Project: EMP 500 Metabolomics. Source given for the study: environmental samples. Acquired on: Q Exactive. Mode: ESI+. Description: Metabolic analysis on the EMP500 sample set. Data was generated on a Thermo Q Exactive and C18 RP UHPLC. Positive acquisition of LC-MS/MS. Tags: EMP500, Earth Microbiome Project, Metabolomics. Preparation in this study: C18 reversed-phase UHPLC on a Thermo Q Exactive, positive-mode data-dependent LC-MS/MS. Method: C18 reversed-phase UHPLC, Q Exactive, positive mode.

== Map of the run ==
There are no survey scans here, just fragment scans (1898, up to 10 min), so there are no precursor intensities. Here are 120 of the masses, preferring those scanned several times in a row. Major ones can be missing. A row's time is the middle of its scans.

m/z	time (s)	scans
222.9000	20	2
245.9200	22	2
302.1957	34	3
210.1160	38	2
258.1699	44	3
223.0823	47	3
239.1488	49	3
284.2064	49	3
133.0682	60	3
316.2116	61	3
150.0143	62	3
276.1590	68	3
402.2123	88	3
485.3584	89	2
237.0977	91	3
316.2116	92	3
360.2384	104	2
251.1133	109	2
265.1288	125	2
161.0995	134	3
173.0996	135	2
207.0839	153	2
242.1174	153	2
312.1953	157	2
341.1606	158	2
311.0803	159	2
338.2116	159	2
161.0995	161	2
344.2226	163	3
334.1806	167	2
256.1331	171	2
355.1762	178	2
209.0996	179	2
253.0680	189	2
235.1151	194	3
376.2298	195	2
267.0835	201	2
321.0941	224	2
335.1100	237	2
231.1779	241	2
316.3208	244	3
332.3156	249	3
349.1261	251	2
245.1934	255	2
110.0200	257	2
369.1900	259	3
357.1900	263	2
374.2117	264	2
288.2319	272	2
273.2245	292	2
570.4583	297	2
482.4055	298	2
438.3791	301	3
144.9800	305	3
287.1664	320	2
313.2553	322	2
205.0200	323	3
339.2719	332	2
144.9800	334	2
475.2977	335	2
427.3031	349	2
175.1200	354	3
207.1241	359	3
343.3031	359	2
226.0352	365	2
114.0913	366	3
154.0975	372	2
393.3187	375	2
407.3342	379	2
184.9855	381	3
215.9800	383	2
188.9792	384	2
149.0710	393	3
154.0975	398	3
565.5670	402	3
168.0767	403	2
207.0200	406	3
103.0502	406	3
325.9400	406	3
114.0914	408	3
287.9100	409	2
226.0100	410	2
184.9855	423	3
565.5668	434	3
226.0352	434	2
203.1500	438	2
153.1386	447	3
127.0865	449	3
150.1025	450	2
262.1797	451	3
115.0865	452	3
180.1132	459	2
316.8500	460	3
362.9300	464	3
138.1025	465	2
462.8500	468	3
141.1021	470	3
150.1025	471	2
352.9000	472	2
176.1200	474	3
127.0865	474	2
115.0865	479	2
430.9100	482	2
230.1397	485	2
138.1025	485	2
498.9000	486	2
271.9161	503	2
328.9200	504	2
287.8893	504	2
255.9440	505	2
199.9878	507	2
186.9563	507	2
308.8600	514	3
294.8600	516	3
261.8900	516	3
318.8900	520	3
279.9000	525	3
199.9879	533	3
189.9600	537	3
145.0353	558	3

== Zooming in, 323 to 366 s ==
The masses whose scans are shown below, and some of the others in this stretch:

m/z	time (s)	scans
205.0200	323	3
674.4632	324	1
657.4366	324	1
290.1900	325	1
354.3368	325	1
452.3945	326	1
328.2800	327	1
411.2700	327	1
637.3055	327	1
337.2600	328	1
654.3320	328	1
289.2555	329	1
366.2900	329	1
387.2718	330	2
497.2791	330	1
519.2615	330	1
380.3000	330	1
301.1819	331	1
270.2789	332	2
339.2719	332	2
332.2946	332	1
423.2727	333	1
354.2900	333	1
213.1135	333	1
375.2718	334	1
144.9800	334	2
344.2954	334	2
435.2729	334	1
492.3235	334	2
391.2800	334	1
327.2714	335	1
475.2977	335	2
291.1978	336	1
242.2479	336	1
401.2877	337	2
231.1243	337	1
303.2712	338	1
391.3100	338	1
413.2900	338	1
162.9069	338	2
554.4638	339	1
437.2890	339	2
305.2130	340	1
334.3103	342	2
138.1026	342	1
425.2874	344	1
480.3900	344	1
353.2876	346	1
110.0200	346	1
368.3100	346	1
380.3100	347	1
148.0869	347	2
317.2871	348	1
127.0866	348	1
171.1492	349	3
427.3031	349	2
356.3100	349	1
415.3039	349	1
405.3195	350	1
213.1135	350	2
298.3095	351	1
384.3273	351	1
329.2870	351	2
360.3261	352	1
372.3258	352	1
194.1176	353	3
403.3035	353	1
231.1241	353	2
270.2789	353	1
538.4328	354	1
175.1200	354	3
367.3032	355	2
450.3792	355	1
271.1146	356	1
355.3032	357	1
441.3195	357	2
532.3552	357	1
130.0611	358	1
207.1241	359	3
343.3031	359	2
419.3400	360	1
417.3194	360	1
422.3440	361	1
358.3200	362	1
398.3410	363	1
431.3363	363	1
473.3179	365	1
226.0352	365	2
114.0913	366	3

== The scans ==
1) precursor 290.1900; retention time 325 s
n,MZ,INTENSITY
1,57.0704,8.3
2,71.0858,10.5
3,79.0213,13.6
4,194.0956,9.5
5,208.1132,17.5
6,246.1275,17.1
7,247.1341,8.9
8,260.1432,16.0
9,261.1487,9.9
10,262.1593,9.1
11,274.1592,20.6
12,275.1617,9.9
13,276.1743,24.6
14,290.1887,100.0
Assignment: Neutral losses: C2H4 to 262.1593. Low-mass fragments fit 71.0858 C5H11+, 57.0704 C4H9+.

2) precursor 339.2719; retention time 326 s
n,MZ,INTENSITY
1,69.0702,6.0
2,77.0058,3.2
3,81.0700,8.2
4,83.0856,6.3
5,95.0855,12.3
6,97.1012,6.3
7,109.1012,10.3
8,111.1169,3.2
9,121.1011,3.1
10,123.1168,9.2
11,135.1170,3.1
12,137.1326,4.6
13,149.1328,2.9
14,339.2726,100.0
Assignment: Formula only (level 4): ion C21H39OS+; adduct uncertain.
Fragment ions: 69.0702: C5H9+ | 77.0058: C2H5OS+ | 81.0700: C6H9+ | 83.0856: C6H11+ | 95.0855: C7H11+ | 97.1012: C7H13+ | 109.1012: C8H13+ | 111.1169: C8H15+ | 121.1011: C9H13+ | 123.1168: C9H15+ | 135.1170: C10H15+ | 137.1326: C10H17+ | 149.1328: C11H17+ | 339.2726: precursor

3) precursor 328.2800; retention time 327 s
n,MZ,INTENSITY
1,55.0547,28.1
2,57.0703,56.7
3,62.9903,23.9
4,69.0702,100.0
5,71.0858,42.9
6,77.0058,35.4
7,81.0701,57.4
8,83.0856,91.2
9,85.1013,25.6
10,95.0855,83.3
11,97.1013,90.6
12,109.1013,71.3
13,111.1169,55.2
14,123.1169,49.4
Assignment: Low-mass fragments fit 123.1169 C9H15+, 111.1169 C8H15+, 109.1013 C8H13+, 97.1013 C7H13+, 95.0855 C7H11+, 85.1013 C6H13+, 83.0856 C6H11+, 81.0701 C6H9+, 71.0858 C5H11+, 69.0702 C5H9+, 57.0703 C4H9+, 55.0547 C4H7+.

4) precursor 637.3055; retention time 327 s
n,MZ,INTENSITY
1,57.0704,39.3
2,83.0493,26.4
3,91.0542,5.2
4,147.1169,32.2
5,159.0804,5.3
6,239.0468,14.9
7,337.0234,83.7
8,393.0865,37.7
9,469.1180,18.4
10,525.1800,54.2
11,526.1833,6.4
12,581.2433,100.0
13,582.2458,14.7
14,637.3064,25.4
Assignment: Ion formula probably C33H51O8P2+. Estimated probability 0.66.
Fragment ions: 57.0704: C4H9+ | 83.0493: C5H7O+ | 91.0542: C7H7+ | 147.1169: C11H15+ | 159.0804: C11H11O+ | 239.0468: C11H12O4P+ | 337.0234: C11H15O8P2+ | 393.0865: C15H23O8P2+ | 469.1180: C21H27O8P2+ | 525.1800: C25H35O8P2+ | 581.2433: C29H43O8P2+ loss of C4H8 | 637.3064: precursor
Candidates for C33H50O8P2 [M+H]+, with the chance of each: CC(C)(C)c1ccc(OP2(=O)OCC3(CO2)COP(=O)(Oc2ccc(C(C)(C)C)cc2C(C)(C)C)OC3)c(C(C)(C)C)c1: 49% | none of these: 51%

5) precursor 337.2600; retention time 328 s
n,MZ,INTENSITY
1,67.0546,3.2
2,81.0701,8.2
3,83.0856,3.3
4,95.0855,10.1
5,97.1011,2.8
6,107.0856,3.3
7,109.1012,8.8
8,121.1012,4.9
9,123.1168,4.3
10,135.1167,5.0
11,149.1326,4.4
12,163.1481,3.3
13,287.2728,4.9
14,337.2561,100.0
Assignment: Low-mass fragments fit 163.1481 C12H19+, 149.1326 C11H17+, 135.1167 C10H15+, 123.1168 C9H15+, 121.1012 C9H13+, 109.1012 C8H13+, 107.0856 C8H11+, 97.1011 C7H13+, 95.0855 C7H11+, 83.0856 C6H11+, 81.0701 C6H9+, 67.0546 C5H7+. Ranked ion formulas (unconfirmed): C18H33N4O2+ 0.50.

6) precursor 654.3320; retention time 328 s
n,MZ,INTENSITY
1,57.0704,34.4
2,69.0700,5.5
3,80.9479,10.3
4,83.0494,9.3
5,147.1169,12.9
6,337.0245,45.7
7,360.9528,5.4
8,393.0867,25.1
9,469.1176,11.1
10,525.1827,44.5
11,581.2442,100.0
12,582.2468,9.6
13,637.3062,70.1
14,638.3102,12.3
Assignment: [M+NH4]+ of C33H50O8P2; best candidate, uncertain: CC(C)(C)c1ccc(OP2(=O)OCC3(CO2)COP(=O)(Oc2ccc(C(C)(C)C)cc2C(C)(C)C)OC3)c(C(C)(C)C)c1. Estimated probability 0.64.
Fragment ions: 57.0704: C4H9+ | 69.0700: C5H9+ | 83.0494: C5H7O+ | 147.1169: C11H15+ | 337.0245: C11H15O8P2+ | 393.0867: C15H23O8P2+ | 469.1176: C21H27O8P2+ | 525.1827: C25H35O8P2+ | 581.2442: C29H43O8P2+ loss of C4H11N | 637.3062: C33H51O8P2+ loss of NH3
Candidates for C33H50O8P2 [M+NH4]+, with the chance of each: CC(C)(C)c1ccc(OP2(=O)OCC3(CO2)COP(=O)(Oc2ccc(C(C)(C)C)cc2C(C)(C)C)OC3)c(C(C)(C)C)c1: 64% | none of these: 36%

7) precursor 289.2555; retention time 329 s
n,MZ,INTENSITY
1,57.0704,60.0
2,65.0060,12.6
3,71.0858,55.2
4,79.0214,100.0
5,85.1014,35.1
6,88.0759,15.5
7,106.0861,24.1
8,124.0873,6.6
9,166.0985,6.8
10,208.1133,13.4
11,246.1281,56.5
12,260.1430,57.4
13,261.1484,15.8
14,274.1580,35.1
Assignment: Low-mass fragments fit 88.0759 C4H10NO+, 85.1014 C6H13+, 71.0858 C5H11+, 57.0704 C4H9+.

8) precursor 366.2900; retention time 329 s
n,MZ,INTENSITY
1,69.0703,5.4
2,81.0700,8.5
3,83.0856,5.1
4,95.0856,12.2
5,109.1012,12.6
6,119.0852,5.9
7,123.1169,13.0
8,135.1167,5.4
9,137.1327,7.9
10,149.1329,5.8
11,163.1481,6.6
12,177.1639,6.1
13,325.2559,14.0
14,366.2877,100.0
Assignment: Low-mass fragments fit 163.1481 C12H19+, 149.1329 C11H17+, 137.1327 C10H17+, 135.1167 C10H15+, 123.1169 C9H15+, 119.0852 C9H11+, 109.1012 C8H13+, 95.0856 C7H11+, 83.0856 C6H11+, 81.0700 C6H9+, 69.0703 C5H9+.

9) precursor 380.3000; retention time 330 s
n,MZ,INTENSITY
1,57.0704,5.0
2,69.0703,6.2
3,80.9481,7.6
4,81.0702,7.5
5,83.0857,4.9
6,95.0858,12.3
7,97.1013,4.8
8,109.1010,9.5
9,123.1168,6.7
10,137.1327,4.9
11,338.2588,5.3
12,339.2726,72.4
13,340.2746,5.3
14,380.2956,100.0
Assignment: Low-mass fragments fit 137.1327 C10H17+, 123.1168 C9H15+, 109.1010 C8H13+, 97.1013 C7H13+, 95.0858 C7H11+, 83.0857 C6H11+, 81.0702 C6H9+, 69.0703 C5H9+, 57.0704 C4H9+.

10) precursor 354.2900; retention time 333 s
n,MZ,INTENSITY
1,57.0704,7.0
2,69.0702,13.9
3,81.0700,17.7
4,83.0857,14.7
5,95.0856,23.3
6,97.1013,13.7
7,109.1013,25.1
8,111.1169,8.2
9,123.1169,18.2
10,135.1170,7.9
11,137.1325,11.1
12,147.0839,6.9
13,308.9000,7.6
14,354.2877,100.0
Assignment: Low-mass fragments fit 137.1325 C10H17+, 135.1170 C10H15+, 123.1169 C9H15+, 111.1169 C8H15+, 109.1013 C8H13+, 97.1013 C7H13+, 95.0856 C7H11+, 83.0857 C6H11+, 81.0700 C6H9+, 69.0702 C5H9+, 57.0704 C4H9+. Ranked ion formulas (unconfirmed): C23H36N3+ 0.31.

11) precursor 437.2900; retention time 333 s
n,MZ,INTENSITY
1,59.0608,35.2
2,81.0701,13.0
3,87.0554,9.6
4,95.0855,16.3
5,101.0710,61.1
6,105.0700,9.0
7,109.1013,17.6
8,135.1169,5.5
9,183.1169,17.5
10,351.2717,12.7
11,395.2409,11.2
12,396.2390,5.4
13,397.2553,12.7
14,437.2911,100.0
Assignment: Ion formula probably C25H41O6+.

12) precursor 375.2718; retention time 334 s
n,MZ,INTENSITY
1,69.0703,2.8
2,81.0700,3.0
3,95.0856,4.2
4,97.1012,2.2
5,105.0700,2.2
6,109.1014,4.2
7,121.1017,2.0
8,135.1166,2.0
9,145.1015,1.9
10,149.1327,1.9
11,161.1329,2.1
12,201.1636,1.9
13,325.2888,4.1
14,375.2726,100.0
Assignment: Low-mass fragments fit 161.1329 C12H17+, 149.1327 C11H17+, 145.1015 C11H13+, 135.1166 C10H15+, 121.1017 C9H13+, 109.1014 C8H13+, 105.0700 C8H9+, 97.1012 C7H13+, 95.0856 C7H11+, 81.0700 C6H9+, 69.0703 C5H9+. Ranked ion formulas (unconfirmed): C24H39OS+ 0.49.

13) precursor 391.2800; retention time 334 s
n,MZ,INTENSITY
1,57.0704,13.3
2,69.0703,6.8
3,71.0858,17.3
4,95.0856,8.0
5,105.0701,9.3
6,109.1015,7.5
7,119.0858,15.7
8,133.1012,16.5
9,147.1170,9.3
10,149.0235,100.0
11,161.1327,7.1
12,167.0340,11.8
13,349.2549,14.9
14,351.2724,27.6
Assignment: Low-mass fragments fit 161.1327 C12H17+, 147.1170 C11H15+, 133.1012 C10H13+, 119.0858 C9H11+, 109.1015 C8H13+, 105.0701 C8H9+, 95.0856 C7H11+, 71.0858 C5H11+, 69.0703 C5H9+, 57.0704 C4H9+.

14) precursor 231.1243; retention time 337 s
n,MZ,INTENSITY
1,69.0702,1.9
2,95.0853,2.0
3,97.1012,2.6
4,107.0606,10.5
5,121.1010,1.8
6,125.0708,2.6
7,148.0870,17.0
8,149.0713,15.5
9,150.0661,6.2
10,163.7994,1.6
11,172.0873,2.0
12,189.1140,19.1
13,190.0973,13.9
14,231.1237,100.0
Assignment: The ion is C12H15N4O+. Estimated probability 1.00.
Fragment ions: 69.0702: C5H9+ | 95.0853: C7H11+ | 107.0606: C6H7N2+ | 121.1010: C9H13+ | 125.0708: C6H9N2O+ | 148.0870: C8H10N3+ loss of C4H5NO | 149.0713: C8H9N2O+ loss of C4H6N2 | 150.0661: C7H8N3O+ loss of C5H7N | 172.0873: C10H10N3+ loss of C2H5NO | 189.1140: C10H13N4+ loss of C2H2O | 190.0973: C10H12N3O+ loss of C2H3N | 231.1237: precursor

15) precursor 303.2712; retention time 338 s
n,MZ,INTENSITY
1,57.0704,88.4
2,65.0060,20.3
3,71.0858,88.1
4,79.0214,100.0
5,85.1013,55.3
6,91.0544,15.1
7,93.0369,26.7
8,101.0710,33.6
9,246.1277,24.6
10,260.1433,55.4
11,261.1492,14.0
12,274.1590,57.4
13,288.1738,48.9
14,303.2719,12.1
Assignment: Ion formula probably C18H39OS+. Estimated probability 0.53.
Fragment ions: 57.0704: C4H9+ | 65.0060: CH5OS+ | 71.0858: C5H11+ | 79.0214: C2H7OS+ | 85.1013: C6H13+ | 93.0369: C3H9OS+ | 303.2719: precursor

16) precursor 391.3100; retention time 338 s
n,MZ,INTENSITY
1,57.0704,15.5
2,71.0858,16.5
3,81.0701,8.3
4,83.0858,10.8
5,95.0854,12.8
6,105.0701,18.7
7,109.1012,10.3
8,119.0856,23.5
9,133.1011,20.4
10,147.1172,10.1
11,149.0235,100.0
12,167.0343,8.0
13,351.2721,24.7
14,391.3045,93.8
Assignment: Low-mass fragments fit 147.1172 C11H15+, 133.1011 C10H13+, 119.0856 C9H11+, 109.1012 C8H13+, 105.0701 C8H9+, 95.0854 C7H11+, 83.0858 C6H11+, 81.0701 C6H9+, 71.0858 C5H11+, 57.0704 C4H9+.

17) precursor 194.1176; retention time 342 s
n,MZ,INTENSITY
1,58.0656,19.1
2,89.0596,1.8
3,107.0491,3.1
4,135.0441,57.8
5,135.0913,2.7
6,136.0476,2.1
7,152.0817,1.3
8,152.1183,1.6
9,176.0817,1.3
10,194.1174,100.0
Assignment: Likely formula C11H16NO2 ([M]+, ion C11H16NO2+). Estimated probability 0.87.
Fragment ions: 58.0656: C3H8N+ | 107.0491: C7H7O+ loss of C4H9NO | 135.0441: C8H7O2+ loss of C3H9N | 194.1174: precursor
Candidates for C11H16NO2 [M]+, with the chance of each: (4-carboxyphenyl)methyl-trimethylazanium, C[N+](C)(C)Cc1ccc(C(=O)O)cc1: 57% | (3-carboxyphenyl)methyl-trimethylazanium, C[N+](C)(C)Cc1cccc(C(=O)O)c1: 6% | none of these: 37%

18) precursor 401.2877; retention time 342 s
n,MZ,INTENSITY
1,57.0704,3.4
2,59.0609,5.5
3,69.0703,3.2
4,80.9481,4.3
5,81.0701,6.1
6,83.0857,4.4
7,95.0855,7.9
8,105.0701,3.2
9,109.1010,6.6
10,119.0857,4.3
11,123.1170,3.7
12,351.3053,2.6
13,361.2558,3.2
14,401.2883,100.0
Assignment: Low-mass fragments fit 123.1170 C9H15+, 119.0857 C9H11+, 109.1010 C8H13+, 105.0701 C8H9+, 95.0855 C7H11+, 83.0857 C6H11+, 81.0701 C6H9+, 69.0703 C5H9+, 59.0609 C2H7N2+, 57.0704 C4H9+. Ranked ion formulas (unconfirmed): C18H37N6O4+ 0.47.

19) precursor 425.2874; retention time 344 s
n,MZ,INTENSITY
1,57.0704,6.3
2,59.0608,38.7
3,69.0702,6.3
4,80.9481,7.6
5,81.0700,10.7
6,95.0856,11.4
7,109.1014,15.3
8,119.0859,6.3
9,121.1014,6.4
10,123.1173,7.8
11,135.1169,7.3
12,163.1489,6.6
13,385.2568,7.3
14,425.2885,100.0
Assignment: Low-mass fragments fit 163.1489 C12H19+, 135.1169 C10H15+, 123.1173 C9H15+, 121.1014 C9H13+, 119.0859 C9H11+, 109.1014 C8H13+, 95.0856 C7H11+, 81.0700 C6H9+, 69.0702 C5H9+, 59.0608 C2H7N2+, 57.0704 C4H9+. Ranked ion formulas (unconfirmed): C20H37N6O4+ 0.17.

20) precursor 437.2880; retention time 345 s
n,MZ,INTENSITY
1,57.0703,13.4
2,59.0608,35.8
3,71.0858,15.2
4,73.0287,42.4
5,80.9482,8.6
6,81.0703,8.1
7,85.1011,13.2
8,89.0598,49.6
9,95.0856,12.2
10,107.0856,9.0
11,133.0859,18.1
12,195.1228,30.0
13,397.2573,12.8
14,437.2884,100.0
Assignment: Ion formula probably C23H42NaO6+. This ion alone may not settle the call. Estimated probability 0.56.
Fragment ions: 57.0703: C4H9+ | 71.0858: C5H11+ | 73.0287: C3H5O2+ | 81.0703: C6H9+ | 85.1011: C6H13+ | 95.0856: C7H11+ | 107.0856: C8H11+ | 195.1228: C8H19O5+ | 437.2884: precursor

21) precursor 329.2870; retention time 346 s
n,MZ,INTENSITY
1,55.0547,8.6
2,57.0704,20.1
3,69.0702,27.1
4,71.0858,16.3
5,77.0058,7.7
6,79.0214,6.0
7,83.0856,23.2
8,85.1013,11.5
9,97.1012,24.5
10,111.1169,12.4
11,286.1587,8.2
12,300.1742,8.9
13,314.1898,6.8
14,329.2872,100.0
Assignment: Low-mass fragments fit 111.1169 C8H15+, 97.1012 C7H13+, 85.1013 C6H13+, 83.0856 C6H11+, 71.0858 C5H11+, 69.0702 C5H9+, 57.0704 C4H9+, 55.0547 C4H7+. Ranked ion formulas (unconfirmed): C20H41OS+ 0.15. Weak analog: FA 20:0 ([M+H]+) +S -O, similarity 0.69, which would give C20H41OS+.

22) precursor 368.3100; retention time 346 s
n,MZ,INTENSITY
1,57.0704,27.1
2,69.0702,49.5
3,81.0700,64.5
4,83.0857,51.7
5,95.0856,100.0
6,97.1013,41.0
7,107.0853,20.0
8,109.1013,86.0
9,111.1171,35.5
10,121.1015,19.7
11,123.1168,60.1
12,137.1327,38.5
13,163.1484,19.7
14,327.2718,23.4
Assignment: Low-mass fragments fit 163.1484 C12H19+, 137.1327 C10H17+, 123.1168 C9H15+, 121.1015 C9H13+, 111.1171 C8H15+, 109.1013 C8H13+, 107.0853 C8H11+, 97.1013 C7H13+, 95.0856 C7H11+, 83.0857 C6H11+, 81.0700 C6H9+, 69.0702 C5H9+, 57.0704 C4H9+. Ranked ion formulas (unconfirmed): C21H42N3S+ 0.26.

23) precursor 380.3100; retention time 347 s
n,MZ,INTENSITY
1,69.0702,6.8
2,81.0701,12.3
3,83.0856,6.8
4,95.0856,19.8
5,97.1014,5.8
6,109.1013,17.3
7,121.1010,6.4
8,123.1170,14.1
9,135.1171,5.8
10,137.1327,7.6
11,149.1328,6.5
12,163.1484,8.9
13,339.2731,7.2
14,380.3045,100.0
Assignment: Low-mass fragments fit 163.1484 C12H19+, 149.1328 C11H17+, 137.1327 C10H17+, 135.1171 C10H15+, 123.1170 C9H15+, 121.1010 C9H13+, 109.1013 C8H13+, 97.1014 C7H13+, 95.0856 C7H11+, 83.0856 C6H11+, 81.0701 C6H9+, 69.0702 C5H9+.

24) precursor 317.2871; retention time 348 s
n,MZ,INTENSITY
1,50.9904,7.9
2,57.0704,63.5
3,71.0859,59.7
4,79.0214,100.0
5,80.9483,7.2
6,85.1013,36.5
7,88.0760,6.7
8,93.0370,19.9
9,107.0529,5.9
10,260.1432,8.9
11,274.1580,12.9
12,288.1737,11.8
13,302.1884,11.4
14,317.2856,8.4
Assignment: Low-mass fragments fit 88.0760 C4H10NO+, 85.1013 C6H13+, 71.0859 C5H11+, 57.0704 C4H9+.

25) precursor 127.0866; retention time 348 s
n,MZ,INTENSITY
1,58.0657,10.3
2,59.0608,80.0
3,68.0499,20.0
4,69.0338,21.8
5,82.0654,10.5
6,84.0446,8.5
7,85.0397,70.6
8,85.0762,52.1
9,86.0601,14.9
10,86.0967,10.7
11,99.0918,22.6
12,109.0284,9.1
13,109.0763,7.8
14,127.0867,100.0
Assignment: The ion is C6H11N2O+. Estimated probability 1.00.
Fragment ions: 58.0657: C3H8N+ loss of C3H3NO | 59.0608: C2H7N2+ loss of C4H4O | 68.0499: C4H6N+ loss of C2H5NO | 69.0338: C4H5O+ loss of C2H6N2 | 82.0654: C5H8N+ loss of CH3NO | 84.0446: C4H6NO+ loss of C2H5N | 85.0397: C3H5N2O+ loss of C3H6 | 85.0762: C4H9N2+ loss of C2H2O | 86.0601: C4H8NO+ loss of C2H3N | 99.0918: C5H11N2+ loss of CO | 109.0763: C6H9N2+ loss of H2O | 127.0867: precursor

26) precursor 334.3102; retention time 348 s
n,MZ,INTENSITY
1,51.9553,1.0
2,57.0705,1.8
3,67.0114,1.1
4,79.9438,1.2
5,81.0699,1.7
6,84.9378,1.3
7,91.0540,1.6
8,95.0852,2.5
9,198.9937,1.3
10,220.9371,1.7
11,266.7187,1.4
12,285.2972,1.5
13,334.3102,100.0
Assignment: The ion is C22H40NO+.

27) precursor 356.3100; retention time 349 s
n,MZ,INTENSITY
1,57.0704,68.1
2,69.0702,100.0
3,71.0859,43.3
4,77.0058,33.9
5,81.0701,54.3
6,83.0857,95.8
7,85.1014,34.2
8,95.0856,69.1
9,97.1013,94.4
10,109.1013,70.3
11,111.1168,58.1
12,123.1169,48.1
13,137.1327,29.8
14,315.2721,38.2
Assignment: Low-mass fragments fit 137.1327 C10H17+, 123.1169 C9H15+, 111.1168 C8H15+, 109.1013 C8H13+, 97.1013 C7H13+, 95.0856 C7H11+, 85.1014 C6H13+, 83.0857 C6H11+, 81.0701 C6H9+, 71.0859 C5H11+, 69.0702 C5H9+, 57.0704 C4H9+.

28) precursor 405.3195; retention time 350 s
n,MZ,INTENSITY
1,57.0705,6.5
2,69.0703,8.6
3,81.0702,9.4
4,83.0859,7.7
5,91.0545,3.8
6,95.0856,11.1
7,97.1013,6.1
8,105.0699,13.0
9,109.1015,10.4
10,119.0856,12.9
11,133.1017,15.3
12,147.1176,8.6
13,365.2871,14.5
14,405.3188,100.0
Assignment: Low-mass fragments fit 147.1176 C11H15+, 133.1017 C10H13+, 119.0856 C9H11+, 109.1015 C8H13+, 105.0699 C8H9+, 97.1013 C7H13+, 95.0856 C7H11+, 91.0545 C7H7+, 83.0859 C6H11+, 81.0702 C6H9+, 69.0703 C5H9+, 57.0705 C4H9+. Commonly read as 91.0545 (benzyl or tropylium), though other structures fit.

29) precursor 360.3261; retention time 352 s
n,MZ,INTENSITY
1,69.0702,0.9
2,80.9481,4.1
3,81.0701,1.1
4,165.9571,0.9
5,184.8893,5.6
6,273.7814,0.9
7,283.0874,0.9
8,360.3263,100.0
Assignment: The ion is C24H42NO+. A better scan would help confirm this.

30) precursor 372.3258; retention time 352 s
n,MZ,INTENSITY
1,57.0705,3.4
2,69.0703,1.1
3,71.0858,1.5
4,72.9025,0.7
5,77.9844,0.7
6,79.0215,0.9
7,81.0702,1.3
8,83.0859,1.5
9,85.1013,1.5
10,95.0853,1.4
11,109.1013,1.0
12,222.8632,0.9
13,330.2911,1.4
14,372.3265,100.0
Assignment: Ion formula probably C25H42NO+. A better scan would help confirm this. Estimated probability 0.87.
Fragment ions: 57.0705: C4H9+ | 69.0703: C5H9+ | 71.0858: C5H11+ | 81.0702: C6H9+ | 83.0859: C6H11+ | 85.1013: C6H13+ | 95.0853: C7H11+ | 109.1013: C8H13+ | 330.2911: C23H38O+• | 372.3265: precursor

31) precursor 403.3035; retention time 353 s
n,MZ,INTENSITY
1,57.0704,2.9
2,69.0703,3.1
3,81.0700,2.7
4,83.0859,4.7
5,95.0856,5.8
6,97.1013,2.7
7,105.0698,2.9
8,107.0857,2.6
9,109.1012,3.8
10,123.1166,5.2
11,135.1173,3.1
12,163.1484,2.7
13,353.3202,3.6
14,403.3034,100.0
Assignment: Low-mass fragments fit 163.1484 C12H19+, 135.1173 C10H15+, 123.1166 C9H15+, 109.1012 C8H13+, 107.0857 C8H11+, 105.0698 C8H9+, 97.1013 C7H13+, 95.0856 C7H11+, 83.0859 C6H11+, 81.0700 C6H9+, 69.0703 C5H9+, 57.0704 C4H9+. Ranked ion formulas (unconfirmed): C26H43OS+ 0.21.

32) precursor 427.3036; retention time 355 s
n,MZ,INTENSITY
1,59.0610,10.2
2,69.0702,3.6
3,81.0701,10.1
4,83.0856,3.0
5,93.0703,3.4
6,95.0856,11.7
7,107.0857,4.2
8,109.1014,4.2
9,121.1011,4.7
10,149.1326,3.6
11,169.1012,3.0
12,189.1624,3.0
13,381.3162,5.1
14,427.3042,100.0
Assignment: Low-mass fragments fit 169.1012 C13H13+, 149.1326 C11H17+, 121.1011 C9H13+, 109.1014 C8H13+, 107.0857 C8H11+, 95.0856 C7H11+, 93.0703 C7H9+, 83.0856 C6H11+, 81.0701 C6H9+, 69.0702 C5H9+, 59.0610 C2H7N2+.

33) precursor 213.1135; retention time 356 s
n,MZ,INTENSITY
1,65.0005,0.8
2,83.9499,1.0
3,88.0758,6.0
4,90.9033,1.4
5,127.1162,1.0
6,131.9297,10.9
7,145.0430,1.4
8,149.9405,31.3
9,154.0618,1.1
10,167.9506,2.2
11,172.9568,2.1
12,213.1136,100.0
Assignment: Likely inorganic or metal-containing ion. Estimated probability 0.80.

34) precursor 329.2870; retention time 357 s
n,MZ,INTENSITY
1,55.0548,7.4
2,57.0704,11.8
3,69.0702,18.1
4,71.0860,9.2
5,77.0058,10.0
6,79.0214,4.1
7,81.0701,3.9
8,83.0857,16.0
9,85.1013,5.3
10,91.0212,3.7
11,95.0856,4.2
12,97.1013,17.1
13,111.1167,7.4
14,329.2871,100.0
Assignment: Low-mass fragments fit 111.1167 C8H15+, 97.1013 C7H13+, 95.0856 C7H11+, 85.1013 C6H13+, 83.0857 C6H11+, 81.0701 C6H9+, 71.0860 C5H11+, 69.0702 C5H9+, 57.0704 C4H9+, 55.0548 C4H7+. Ranked ion formulas (unconfirmed): C20H41OS+ 0.10.

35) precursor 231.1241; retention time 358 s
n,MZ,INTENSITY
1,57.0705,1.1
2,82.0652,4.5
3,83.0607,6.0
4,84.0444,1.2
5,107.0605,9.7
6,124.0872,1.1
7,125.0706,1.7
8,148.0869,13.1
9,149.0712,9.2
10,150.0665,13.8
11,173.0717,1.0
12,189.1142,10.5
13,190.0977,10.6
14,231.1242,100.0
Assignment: The ion is C12H15N4O+. Estimated probability 1.00.
Fragment ions: 57.0705: C4H9+ | 82.0652: C5H8N+ | 83.0607: C4H7N2+ | 84.0444: C4H6NO+ | 107.0605: C6H7N2+ | 124.0872: C6H10N3+ | 125.0706: C6H9N2O+ | 148.0869: C8H10N3+ loss of C4H5NO | 149.0712: C8H9N2O+ loss of C4H6N2 | 150.0665: C7H8N3O+ loss of C5H7N | 173.0717: C10H9N2O+ loss of C2H6N2 | 189.1142: C10H13N4+ loss of C2H2O | 190.0977: C10H12N3O+ loss of C2H3N | 231.1242: precursor

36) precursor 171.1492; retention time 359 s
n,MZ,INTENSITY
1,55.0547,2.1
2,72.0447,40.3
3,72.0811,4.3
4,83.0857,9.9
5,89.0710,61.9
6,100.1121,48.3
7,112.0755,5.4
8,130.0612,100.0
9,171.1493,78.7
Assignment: Likely formula C9H18N2O ([M+H]+, ion C9H19N2O+). Estimated probability 0.92.
Fragment ions: 72.0447: C3H6NO+ loss of C6H13N | 72.0811: C4H10N+ loss of C5H9NO | 83.0857: C6H11+ loss of C3H8N2O | 89.0710: C3H9N2O+ loss of C6H10 | 100.1121: C6H14N+ loss of C3H5NO | 112.0755: C6H10NO+ loss of C3H9N | 171.1493: precursor

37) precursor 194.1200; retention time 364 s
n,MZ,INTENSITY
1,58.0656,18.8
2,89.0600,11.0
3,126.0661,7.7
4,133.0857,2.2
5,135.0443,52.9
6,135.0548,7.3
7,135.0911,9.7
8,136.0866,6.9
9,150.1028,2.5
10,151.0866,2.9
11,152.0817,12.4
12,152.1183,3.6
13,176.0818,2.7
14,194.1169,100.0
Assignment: Likely formula C11H15NO2 ([M+H]+, ion C11H16NO2+). Estimated probability 0.87.
Fragment ions: 58.0656: C3H8N+ | 135.0443: C8H7O2+ loss of C3H9N | 194.1169: precursor

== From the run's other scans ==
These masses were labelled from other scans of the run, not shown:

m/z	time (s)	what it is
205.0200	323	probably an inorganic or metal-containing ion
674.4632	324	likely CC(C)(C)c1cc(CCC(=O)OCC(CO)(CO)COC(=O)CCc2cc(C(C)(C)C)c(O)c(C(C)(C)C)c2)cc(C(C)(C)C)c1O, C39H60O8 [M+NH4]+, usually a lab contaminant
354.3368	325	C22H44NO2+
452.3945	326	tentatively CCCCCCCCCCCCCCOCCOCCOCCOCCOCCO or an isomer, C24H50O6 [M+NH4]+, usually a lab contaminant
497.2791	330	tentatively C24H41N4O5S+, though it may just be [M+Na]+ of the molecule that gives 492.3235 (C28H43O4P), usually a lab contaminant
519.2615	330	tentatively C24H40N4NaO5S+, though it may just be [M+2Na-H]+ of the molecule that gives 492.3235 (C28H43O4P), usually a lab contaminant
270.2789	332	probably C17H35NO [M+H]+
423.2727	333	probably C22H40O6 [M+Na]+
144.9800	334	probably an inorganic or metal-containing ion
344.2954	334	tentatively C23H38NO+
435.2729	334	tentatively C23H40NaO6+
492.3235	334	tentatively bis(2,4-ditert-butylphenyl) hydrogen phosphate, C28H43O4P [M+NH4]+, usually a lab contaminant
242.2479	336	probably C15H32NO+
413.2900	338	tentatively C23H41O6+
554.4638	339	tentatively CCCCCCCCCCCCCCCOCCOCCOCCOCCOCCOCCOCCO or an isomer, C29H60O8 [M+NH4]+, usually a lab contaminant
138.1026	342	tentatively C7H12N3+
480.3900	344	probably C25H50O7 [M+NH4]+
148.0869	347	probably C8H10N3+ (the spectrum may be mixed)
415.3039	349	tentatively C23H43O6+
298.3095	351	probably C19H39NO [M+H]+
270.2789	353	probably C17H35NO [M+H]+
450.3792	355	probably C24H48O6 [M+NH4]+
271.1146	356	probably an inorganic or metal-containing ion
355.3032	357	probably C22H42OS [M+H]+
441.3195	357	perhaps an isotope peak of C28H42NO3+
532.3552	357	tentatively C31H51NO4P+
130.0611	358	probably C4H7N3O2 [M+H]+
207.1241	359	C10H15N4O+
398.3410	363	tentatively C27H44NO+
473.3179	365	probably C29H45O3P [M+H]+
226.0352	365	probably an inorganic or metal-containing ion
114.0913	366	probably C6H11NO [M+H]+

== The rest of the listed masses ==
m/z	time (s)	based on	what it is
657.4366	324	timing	probably [M+H]+ of the molecule that gives 674.4632 (C39H60O8), usually a lab contaminant
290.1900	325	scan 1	unknown
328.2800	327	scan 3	unknown
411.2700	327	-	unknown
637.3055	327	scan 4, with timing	probably [M+H]+ of the molecule that gives 654.3320 (C33H50O8P2), usually a lab contaminant
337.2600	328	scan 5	unknown
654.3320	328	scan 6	tentatively CC(C)(C)c1ccc(OP2(=O)OCC3(CO2)COP(=O)(Oc2ccc(C(C)(C)C)cc2C(C)(C)C)OC3)c(C(C)(C)C)c1, C33H50O8P2 [M+NH4]+, usually a lab contaminant
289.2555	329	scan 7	unknown
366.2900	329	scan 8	unknown
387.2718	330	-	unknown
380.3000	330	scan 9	unknown
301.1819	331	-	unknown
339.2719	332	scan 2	C21H39OS+
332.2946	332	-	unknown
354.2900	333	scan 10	unknown
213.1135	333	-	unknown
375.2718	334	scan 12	unknown
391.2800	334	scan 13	unknown
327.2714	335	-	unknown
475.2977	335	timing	probably [M+H]+ of the molecule that gives 492.3235 (C28H43O4P), usually a lab contaminant
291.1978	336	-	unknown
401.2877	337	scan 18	unknown
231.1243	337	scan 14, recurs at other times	C12H15N4O+ (perhaps background, or a peak's tail)
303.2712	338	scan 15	tentatively C18H39OS+
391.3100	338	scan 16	unknown
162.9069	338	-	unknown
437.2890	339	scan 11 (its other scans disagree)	tentatively C25H41O6+
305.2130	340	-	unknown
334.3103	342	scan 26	probably C22H40NO+
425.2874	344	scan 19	unknown
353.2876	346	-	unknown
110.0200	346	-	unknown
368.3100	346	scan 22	unknown
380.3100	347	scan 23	unknown
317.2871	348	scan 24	unknown
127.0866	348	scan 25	C6H11N2O+
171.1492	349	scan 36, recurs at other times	probably C9H18N2O [M+H]+ (perhaps background, or a peak's tail)
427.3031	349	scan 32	unknown
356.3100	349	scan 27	unknown
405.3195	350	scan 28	unknown
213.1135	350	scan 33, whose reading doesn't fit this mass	unknown
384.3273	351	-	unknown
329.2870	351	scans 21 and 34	unknown
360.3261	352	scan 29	probably C24H42NO+
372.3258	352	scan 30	tentatively C25H42NO+
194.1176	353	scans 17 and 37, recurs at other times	probably C11H16NO2 [M]+ (perhaps background, or a peak's tail)
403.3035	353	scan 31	unknown
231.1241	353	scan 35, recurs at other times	C12H15N4O+ (perhaps background, or a peak's tail)
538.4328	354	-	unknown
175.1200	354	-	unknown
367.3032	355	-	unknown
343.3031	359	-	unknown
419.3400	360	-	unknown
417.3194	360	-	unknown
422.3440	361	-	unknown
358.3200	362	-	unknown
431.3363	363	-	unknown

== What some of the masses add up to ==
- At 324 s, 2 masses probably come from one molecule, likely CC(C)(C)c1cc(CCC(=O)OCC(CO)(CO)COC(=O)CCc2cc(C(C)(C)C)c(O)c(C(C)(C)C)c2)cc(C(C)(C)C)c1O (C39H60O8), usually a lab contaminant: 674.4632 [M+NH4]+ and 657.4366 [M+H]+.
- At 328 s, 2 masses probably come from one molecule, tentatively CC(C)(C)c1ccc(OP2(=O)OCC3(CO2)COP(=O)(Oc2ccc(C(C)(C)C)cc2C(C)(C)C)OC3)c(C(C)(C)C)c1 (C33H50O8P2), usually a lab contaminant: 654.3320 [M+NH4]+ and 637.3055 [M+H]+.
- At 334 s, 2 masses probably come from one molecule, tentatively bis(2,4-ditert-butylphenyl) hydrogen phosphate (C28H43O4P), usually a lab contaminant: 492.3235 [M+NH4]+ and 475.2977 [M+H]+.